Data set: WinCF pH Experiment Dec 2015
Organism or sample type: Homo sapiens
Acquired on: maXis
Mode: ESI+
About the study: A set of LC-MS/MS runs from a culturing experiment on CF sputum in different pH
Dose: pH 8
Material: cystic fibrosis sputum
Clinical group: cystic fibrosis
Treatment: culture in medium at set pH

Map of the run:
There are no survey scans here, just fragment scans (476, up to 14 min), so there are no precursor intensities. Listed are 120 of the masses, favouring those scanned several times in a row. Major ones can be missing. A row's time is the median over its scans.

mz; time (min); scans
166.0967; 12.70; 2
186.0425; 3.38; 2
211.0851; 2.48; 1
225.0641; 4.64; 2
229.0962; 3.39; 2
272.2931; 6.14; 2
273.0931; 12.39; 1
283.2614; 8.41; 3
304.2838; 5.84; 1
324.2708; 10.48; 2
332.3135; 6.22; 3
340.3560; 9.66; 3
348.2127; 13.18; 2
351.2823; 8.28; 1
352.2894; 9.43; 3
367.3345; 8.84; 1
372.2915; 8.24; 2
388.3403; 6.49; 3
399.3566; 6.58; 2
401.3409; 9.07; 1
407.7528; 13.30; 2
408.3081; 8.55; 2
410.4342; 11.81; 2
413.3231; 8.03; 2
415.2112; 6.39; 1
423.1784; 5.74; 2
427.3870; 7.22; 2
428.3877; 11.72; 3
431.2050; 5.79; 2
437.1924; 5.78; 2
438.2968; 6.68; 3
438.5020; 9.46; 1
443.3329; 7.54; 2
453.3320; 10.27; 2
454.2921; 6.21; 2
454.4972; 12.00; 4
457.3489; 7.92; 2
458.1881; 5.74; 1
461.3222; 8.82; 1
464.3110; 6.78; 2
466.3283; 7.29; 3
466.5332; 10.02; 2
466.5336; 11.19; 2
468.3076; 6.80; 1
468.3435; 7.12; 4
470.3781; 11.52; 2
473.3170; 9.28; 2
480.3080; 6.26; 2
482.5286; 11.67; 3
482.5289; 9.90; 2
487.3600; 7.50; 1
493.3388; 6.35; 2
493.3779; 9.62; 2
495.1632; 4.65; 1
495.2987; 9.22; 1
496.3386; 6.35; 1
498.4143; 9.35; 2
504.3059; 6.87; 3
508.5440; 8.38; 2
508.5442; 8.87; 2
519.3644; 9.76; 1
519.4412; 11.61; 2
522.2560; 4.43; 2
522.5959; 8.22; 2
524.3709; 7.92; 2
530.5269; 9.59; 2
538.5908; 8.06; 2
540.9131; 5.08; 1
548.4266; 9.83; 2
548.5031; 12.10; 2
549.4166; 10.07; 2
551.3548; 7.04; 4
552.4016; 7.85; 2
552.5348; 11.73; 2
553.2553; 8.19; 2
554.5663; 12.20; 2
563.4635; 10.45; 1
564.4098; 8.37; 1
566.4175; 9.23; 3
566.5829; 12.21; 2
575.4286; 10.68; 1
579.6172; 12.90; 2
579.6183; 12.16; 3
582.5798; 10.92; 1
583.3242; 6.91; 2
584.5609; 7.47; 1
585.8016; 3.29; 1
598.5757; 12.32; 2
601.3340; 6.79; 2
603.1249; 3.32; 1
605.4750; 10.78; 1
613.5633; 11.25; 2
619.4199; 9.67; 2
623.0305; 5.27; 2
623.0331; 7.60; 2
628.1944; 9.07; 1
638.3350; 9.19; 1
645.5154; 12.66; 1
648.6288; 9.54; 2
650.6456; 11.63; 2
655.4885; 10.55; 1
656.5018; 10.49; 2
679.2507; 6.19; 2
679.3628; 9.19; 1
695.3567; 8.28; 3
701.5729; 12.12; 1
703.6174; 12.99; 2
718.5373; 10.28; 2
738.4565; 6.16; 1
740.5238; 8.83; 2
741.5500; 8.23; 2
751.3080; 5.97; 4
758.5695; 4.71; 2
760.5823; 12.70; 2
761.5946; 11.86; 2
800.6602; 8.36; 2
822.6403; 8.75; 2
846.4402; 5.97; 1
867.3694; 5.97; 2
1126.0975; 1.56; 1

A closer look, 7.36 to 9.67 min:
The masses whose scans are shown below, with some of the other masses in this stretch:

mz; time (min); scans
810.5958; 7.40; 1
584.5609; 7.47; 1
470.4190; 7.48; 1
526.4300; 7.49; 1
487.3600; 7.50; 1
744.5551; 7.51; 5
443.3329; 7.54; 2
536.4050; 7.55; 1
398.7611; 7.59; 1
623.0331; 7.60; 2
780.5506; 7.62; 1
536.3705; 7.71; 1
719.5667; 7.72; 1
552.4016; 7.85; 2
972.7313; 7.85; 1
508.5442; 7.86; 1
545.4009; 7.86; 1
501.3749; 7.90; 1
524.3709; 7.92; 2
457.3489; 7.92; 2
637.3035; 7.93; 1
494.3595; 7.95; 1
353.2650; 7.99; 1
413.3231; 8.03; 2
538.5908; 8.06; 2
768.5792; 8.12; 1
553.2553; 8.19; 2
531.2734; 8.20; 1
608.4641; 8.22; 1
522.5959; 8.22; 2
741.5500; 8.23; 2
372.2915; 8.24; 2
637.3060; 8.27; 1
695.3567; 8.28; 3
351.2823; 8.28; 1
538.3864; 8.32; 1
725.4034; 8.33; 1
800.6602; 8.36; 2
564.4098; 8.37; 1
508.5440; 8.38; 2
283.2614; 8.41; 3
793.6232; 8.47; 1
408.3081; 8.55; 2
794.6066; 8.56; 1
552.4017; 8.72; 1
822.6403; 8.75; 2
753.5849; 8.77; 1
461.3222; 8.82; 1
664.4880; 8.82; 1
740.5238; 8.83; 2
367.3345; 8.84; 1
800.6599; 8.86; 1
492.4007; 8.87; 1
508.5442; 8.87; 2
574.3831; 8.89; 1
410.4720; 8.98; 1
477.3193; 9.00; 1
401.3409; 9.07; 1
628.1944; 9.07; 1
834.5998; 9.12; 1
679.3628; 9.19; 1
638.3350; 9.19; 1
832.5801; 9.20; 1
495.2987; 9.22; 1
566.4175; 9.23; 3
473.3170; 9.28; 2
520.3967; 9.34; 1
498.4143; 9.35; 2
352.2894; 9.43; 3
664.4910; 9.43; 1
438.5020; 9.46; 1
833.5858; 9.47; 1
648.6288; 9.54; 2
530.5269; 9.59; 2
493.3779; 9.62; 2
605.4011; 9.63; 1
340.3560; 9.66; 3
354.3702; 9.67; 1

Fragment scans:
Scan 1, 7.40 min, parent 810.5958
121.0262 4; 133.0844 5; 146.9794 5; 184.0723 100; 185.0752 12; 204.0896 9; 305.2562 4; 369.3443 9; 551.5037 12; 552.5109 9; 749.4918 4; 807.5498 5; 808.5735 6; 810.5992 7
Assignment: Likely the lipid PC 38:4 (C46H84NO8P, [M+H]+). (p = 0.76).
Assigned peaks: 810.5992 precursor | 552.5109 C38H66NO+ | 184.0723 C5H15NO4P+

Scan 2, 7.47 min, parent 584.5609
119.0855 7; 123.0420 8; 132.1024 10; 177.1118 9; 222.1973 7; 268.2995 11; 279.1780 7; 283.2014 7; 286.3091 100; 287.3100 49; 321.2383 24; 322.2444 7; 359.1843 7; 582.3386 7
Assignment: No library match. No formula scored well. Small ions: 132.1024 C6H14NO2+, 119.0855 C9H11+.

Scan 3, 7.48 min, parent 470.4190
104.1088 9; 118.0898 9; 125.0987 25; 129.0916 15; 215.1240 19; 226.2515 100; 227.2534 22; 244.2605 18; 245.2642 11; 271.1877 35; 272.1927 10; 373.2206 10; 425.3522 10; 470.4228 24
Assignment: Best ion formula, uncertain: C28H56NO4+. (p = 0.75).
Assigned peaks: 470.4228 precursor | 271.1877 C15H27O4+ | 226.2515 C15H32N+ | 129.0916 C7H13O2+

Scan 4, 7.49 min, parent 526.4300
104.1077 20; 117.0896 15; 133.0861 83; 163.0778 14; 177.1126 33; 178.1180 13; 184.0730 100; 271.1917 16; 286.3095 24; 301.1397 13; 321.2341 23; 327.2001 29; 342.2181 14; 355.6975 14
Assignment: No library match. No formula scored well. Small ions: 133.0861 C6H13O3+, 104.1077 C5H14NO+.

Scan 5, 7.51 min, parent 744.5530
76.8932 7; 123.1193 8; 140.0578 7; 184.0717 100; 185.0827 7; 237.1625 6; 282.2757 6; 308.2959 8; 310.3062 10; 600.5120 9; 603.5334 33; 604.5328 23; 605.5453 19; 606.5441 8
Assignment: Best ion formula, uncertain: C41H79NO8P+. (p = 0.75).
Assigned peaks: 606.5441 C38H72NO4+ | 605.5453 C39H73O4+ | 603.5334 C39H71O4+ | 600.5120 C35H71NO4P+ | 237.1625 C18H21+ | 184.0717 C5H15NO4P+

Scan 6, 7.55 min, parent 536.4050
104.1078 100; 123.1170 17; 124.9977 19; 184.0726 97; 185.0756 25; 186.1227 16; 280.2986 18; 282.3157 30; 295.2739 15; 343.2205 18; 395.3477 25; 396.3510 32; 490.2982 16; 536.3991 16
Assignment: Best ion formula, uncertain: C28H59NO6P+. (p = 0.82).
Assigned peaks: 536.3991 precursor | 395.3477 C25H47O3+ | 282.3157 C19H40N+ | 280.2986 C19H38N+ | 184.0726 C5H15NO4P+ | 123.1170 C9H15+ | 104.1078 C5H14NO+
Structure candidates for C28H58NO6P [M+H]+, most likely first: CCCCCCCCCCCCCCCCCCOCC(CP(=O)([O-])OCC[N+](C)(C)C)OC(C)=O, p=0.06 | other, p=0.94

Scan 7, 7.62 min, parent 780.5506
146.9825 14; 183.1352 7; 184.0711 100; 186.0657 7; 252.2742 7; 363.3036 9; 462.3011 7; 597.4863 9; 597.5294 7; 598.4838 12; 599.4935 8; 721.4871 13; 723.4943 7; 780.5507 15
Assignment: Likely the lipid PC 36:5 (C44H78NO8P, [M+H]+). (p = 0.75).
Assigned peaks: 780.5507 precursor | 723.4943 C41H72O8P+ | 598.4838 C38H64NO4+ | 363.3036 C27H39+ | 146.9825 C4H4O4P+

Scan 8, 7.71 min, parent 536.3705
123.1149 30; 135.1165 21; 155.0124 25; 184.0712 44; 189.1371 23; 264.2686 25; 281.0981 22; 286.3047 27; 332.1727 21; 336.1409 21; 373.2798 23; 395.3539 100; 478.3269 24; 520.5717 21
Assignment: Best ion formula, uncertain: C27H55NO7P+. This scan alone may not settle the call.

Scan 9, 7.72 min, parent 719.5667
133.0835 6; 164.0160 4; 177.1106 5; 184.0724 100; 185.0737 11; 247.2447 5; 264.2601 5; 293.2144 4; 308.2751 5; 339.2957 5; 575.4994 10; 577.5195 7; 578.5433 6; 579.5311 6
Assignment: The ion is C39H80N2O7P+. (p = 0.96).
Assigned peaks: 579.5311 C37H71O4+ | 184.0724 C5H15NO4P+

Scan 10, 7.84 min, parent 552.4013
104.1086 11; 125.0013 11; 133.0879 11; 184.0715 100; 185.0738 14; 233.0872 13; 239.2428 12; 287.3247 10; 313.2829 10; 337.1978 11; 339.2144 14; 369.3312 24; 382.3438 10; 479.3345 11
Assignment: A weak lead: PC O-20:0, C28H58NO7P, [M+H]+. (p = 0.58).
Assigned peaks: 382.3438 C27H44N+ | 184.0715 C5H15NO4P+

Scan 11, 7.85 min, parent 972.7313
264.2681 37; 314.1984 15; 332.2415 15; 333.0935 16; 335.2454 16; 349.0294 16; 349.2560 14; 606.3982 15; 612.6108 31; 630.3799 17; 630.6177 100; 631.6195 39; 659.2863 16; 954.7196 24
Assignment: C54H102NO13+; most likely C54H101NO13 as [M+H]+. No structure assigned. (p = 0.98).
Assigned peaks: 954.7196 C54H100NO12+ | 630.6177 C42H80NO2+ | 630.3799 C32H56NO11+ | 349.2560 C18H37O6+ | 335.2454 C20H33NO3+• | 333.0935 C17H17O7+ | 332.2415 C17H34NO5+ | 264.2681 C18H34N+

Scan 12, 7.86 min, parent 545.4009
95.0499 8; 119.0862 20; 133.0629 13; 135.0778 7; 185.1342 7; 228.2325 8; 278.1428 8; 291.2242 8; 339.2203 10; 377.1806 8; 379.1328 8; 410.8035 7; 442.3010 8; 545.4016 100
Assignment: Best ion formula, uncertain: C28H58NaO8+. This ion alone may not settle the call.

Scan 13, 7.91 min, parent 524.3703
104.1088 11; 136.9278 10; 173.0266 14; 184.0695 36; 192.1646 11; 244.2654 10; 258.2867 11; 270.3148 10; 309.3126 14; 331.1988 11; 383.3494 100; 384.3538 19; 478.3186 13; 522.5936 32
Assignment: Best ion formula, uncertain: C26H55NO7P+.

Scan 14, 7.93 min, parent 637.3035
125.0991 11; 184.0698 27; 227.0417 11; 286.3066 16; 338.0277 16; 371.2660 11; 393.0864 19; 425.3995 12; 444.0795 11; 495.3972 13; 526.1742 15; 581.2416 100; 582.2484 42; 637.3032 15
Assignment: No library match. No formula scored well. Precursor loses C4H8 to 581.2416.

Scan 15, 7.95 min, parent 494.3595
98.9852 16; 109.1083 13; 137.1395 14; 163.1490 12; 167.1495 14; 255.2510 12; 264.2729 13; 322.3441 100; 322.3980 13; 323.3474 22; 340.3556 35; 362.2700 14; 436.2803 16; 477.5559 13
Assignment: Best ion formula, uncertain: C25H53NO6P+. This scan alone may not settle the call.

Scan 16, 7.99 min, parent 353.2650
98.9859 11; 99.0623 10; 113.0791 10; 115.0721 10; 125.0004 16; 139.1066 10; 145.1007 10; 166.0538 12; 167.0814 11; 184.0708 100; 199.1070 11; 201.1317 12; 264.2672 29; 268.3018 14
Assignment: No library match. No formula scored well. Small ions: 145.1007 C11H13+.

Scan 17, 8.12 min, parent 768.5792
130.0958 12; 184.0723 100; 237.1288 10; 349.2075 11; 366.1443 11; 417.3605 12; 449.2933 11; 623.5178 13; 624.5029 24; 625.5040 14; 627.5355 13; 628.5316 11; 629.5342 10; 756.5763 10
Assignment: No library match. No formula scored well.

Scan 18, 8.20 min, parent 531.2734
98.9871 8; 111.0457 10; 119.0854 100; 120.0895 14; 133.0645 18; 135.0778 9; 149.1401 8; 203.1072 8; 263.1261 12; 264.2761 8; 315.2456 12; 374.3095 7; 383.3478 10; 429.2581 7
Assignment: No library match. No formula scored well. Small ions: 149.1401 C5H17N4O+, 119.0854 C9H11+.

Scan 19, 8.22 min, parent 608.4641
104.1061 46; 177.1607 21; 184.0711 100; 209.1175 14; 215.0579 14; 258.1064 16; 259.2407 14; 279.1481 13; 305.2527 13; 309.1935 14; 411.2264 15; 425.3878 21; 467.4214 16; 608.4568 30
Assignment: [M+H]+ of LPC 24:0, C32H66NO7P (rule-based lipid annotation). Branching and the place of the chain on the backbone are not determined.
Assigned peaks: 608.4568 precursor | 309.1935 C17H27NO4+• | 259.2407 C19H31+ | 209.1175 C12H17O3+ | 104.1061 C5H14NO+

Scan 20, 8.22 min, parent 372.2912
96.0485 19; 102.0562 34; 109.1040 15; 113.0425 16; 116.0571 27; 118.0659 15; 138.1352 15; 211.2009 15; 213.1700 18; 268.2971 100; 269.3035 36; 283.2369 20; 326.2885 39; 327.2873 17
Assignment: Best ion formula, uncertain: C21H42NO2S+. This scan alone may not settle the call.

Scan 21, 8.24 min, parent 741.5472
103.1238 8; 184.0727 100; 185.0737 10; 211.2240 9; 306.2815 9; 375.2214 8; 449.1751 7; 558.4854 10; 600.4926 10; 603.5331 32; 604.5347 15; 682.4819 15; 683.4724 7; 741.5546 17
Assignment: Best ion formula, uncertain: C41H78N2O7P+. (p = 0.58).
Assigned peaks: 741.5546 precursor | 683.4724 C37H68N2O7P+ | 682.4819 C38H69NO7P+ | 558.4854 C36H64NO3+ | 184.0727 C5H15NO4P+

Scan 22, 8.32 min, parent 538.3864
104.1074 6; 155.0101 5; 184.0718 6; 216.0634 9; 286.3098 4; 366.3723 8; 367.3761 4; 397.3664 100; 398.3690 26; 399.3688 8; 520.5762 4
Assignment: The ion is C27H57NO7P+. (p = 1.00).
Assigned peaks: 397.3664 C25H49O3+ | 366.3723 C24H48NO+ | 286.3098 C18H40NO+ | 184.0718 C5H15NO4P+ | 155.0101 C3H8O5P+ | 104.1074 C5H14NO+

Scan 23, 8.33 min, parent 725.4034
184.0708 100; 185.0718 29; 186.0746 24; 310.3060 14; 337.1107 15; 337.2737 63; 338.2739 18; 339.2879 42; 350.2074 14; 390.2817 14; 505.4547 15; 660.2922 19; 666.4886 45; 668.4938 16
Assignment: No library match. No formula scored well.

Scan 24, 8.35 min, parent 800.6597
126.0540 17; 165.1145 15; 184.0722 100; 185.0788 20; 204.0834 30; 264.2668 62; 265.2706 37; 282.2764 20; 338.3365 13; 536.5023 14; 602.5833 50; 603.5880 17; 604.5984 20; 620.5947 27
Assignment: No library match. No formula scored well. Precursor loses C6H12O6 to 620.5947.

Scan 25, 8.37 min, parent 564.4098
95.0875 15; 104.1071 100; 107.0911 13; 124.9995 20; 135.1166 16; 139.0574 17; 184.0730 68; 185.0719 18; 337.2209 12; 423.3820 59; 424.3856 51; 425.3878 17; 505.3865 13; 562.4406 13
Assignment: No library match. No formula scored well. Small ions: 135.1166 C10H15+, 104.1071 C5H14NO+.

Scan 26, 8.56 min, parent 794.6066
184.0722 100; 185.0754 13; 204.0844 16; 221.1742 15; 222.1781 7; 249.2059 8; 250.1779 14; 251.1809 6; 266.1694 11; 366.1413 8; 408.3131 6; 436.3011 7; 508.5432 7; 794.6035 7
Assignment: C46H85NO7P+; most likely C46H84NO7P as [M+H]+. No structure assigned. This scan alone may not settle the call. (p = 0.83).
Assigned peaks: 794.6035 precursor | 508.5432 C34H70NO+ | 250.1779 C15H24NO2+ | 249.2059 C13H29O4+ | 221.1742 C11H25O4+ | 184.0722 C5H15NO4P+

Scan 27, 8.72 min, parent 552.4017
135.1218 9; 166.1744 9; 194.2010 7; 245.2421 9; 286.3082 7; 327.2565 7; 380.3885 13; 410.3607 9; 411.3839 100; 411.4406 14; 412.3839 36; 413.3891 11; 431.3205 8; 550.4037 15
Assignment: Fragments are those of a lysophosphatidylethanolamine. Mass fits LPE 23:0, C28H58NO7P, as [M+H]+. Branching and the place of the chain on the backbone are not determined.
Assigned peaks: 411.3839 C26H51O3+ | 410.3607 C25H48NO3+ | 380.3885 C25H50NO+ | 286.3082 C18H40NO+

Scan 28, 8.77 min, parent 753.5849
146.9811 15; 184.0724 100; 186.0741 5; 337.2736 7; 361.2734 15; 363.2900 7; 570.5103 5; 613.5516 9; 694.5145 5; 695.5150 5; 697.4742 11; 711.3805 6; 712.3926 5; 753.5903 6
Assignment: Likely the lipid SM 38:4;O2 (C43H81N2O6P, [M+H]+). (p = 0.75).
Assigned peaks: 753.5903 precursor | 694.5145 C40H73NO6P+ | 184.0724 C5H15NO4P+

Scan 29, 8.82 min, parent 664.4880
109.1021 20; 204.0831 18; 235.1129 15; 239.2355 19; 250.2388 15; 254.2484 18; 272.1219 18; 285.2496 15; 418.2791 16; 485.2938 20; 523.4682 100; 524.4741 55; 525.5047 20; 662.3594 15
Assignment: phosphatidylethanolamine; PE 30:0; C35H70NO8P; [M+H]+.
Assigned peaks: 523.4682 C33H63O4+ | 254.2484 C16H32NO+ | 239.2355 C16H31O+

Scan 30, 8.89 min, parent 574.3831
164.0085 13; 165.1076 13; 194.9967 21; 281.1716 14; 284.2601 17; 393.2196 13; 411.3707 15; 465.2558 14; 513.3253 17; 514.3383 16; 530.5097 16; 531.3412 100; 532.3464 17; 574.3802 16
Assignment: A weak lead: LPE 23:0, C28H58NO7P, [M+Na]+. This ion alone may not settle the call. (p = 0.62).
Assigned peaks: 574.3802 precursor | 531.3412 C26H53NaO7P+ | 164.0085 C2H8NNaO4P+

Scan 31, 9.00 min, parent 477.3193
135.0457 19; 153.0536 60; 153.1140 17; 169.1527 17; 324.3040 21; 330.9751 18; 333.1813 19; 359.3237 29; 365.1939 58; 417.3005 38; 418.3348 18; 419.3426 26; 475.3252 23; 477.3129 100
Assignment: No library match. No formula scored well. Precursor loses C2H4O2 to 417.3005.

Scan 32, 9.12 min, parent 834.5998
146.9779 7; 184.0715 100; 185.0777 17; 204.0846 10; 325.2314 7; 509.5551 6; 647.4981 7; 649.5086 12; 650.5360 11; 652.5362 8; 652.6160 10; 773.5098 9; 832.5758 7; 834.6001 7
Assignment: Likely the lipid PC 40:6 (C48H84NO8P, [M+H]+). (p = 0.75).
Assigned peaks: 834.6001 precursor | 649.5086 C42H67NO4+• | 647.4981 C36H72O7P+ | 204.0846 C8H14NO5+ | 184.0715 C5H15NO4P+

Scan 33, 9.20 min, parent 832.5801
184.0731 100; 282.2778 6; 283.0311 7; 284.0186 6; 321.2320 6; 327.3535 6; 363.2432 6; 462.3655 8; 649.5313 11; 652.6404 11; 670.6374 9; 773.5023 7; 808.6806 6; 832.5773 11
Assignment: Likely the lipid PC 40:7 (C48H82NO8P, [M+H]+). (p = 0.89).
Assigned peaks: 832.5773 precursor | 652.6404 C45H82NO+ | 462.3655 C25H53NO4P+ | 282.2778 C18H36NO+ | 184.0731 C5H15NO4P+

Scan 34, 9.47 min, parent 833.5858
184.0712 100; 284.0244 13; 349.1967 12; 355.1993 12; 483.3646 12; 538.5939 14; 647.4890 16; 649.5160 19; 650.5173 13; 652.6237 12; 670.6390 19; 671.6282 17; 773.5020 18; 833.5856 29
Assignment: A weak lead: PC 40:7, C48H82NO8P, [M+H]+. What was isolated is the M+1 isotope of that ion. (p = 0.58)

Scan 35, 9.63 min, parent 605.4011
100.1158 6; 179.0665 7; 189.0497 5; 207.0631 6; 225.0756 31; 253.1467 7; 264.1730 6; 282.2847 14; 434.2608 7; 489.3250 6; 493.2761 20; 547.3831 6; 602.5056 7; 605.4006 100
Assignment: Best ion formula, uncertain: C33H58NaO8+. This ion alone may not settle the call.

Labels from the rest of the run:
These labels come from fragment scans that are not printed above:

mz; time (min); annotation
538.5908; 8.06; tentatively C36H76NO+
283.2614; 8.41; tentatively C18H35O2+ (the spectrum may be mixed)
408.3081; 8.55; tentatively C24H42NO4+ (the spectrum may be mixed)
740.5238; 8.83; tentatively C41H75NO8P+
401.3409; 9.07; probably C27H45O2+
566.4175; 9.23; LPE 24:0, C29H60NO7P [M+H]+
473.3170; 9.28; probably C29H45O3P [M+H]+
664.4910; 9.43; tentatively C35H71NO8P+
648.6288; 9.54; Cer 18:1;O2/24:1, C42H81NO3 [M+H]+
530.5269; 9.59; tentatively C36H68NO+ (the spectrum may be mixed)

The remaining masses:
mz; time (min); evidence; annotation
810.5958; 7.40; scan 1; likely PC 38:4, C46H84NO8P [M+H]+
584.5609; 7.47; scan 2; unassigned
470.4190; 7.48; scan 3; tentatively C28H56NO4+
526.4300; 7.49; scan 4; unassigned
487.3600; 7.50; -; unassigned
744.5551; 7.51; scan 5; tentatively C41H79NO8P+
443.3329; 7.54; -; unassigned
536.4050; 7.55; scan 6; tentatively C28H59NO6P+
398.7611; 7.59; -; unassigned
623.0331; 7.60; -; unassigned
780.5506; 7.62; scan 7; likely PC 36:5, C44H78NO8P [M+H]+
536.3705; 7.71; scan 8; tentatively C27H55NO7P+
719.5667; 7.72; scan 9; C39H80N2O7P+
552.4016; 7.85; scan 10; tentatively PC O-20:0, C28H58NO7P [M+H]+
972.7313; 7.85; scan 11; probably C54H101NO13 [M+H]+
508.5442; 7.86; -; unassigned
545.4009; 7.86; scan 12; tentatively C28H58NaO8+
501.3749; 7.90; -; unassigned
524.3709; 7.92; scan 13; tentatively C26H55NO7P+
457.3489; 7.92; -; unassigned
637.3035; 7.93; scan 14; unassigned
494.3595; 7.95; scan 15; tentatively C25H53NO6P+
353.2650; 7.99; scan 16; unassigned
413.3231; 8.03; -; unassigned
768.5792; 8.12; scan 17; unassigned
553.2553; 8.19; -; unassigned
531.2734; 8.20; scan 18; unassigned
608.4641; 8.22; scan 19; LPC 24:0, C32H66NO7P [M+H]+
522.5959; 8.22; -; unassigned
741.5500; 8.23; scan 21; tentatively C41H78N2O7P+
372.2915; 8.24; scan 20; tentatively C21H42NO2S+
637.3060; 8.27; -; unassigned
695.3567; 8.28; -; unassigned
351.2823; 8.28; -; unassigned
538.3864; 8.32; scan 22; C27H57NO7P+
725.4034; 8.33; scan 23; unassigned
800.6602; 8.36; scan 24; unassigned
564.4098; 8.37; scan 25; unassigned
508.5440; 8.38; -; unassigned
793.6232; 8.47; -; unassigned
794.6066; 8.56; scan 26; probably C46H84NO7P [M+H]+
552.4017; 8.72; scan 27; LPE 23:0, C28H58NO7P [M+H]+
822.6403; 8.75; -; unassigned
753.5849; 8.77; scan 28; likely SM 38:4;O2, C43H81N2O6P [M+H]+
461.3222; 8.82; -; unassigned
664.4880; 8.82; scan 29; PE 30:0, C35H70NO8P [M+H]+
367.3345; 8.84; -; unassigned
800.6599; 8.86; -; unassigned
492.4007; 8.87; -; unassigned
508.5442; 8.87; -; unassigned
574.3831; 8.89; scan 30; tentatively LPE 23:0, C28H58NO7P [M+Na]+
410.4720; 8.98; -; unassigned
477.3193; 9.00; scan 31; unassigned
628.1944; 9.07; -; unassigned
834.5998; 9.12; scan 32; likely PC 40:6, C48H84NO8P [M+H]+
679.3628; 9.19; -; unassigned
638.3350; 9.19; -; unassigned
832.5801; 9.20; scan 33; likely PC 40:7, C48H82NO8P [M+H]+
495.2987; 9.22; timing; probably [M+Na]+ of the molecule that gives 473.3170 (C29H45O3P)
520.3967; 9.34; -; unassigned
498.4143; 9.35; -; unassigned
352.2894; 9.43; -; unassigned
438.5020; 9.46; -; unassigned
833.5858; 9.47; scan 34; perhaps an isotope peak of C48H83NO8P+
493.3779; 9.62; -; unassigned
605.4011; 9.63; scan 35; tentatively C33H58NaO8+
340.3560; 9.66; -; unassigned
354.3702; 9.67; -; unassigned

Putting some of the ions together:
- At 9.28 min, 2 masses probably come from one molecule, C29H45O3P: 473.3170 [M+H]+ and 495.2987 [M+Na]+.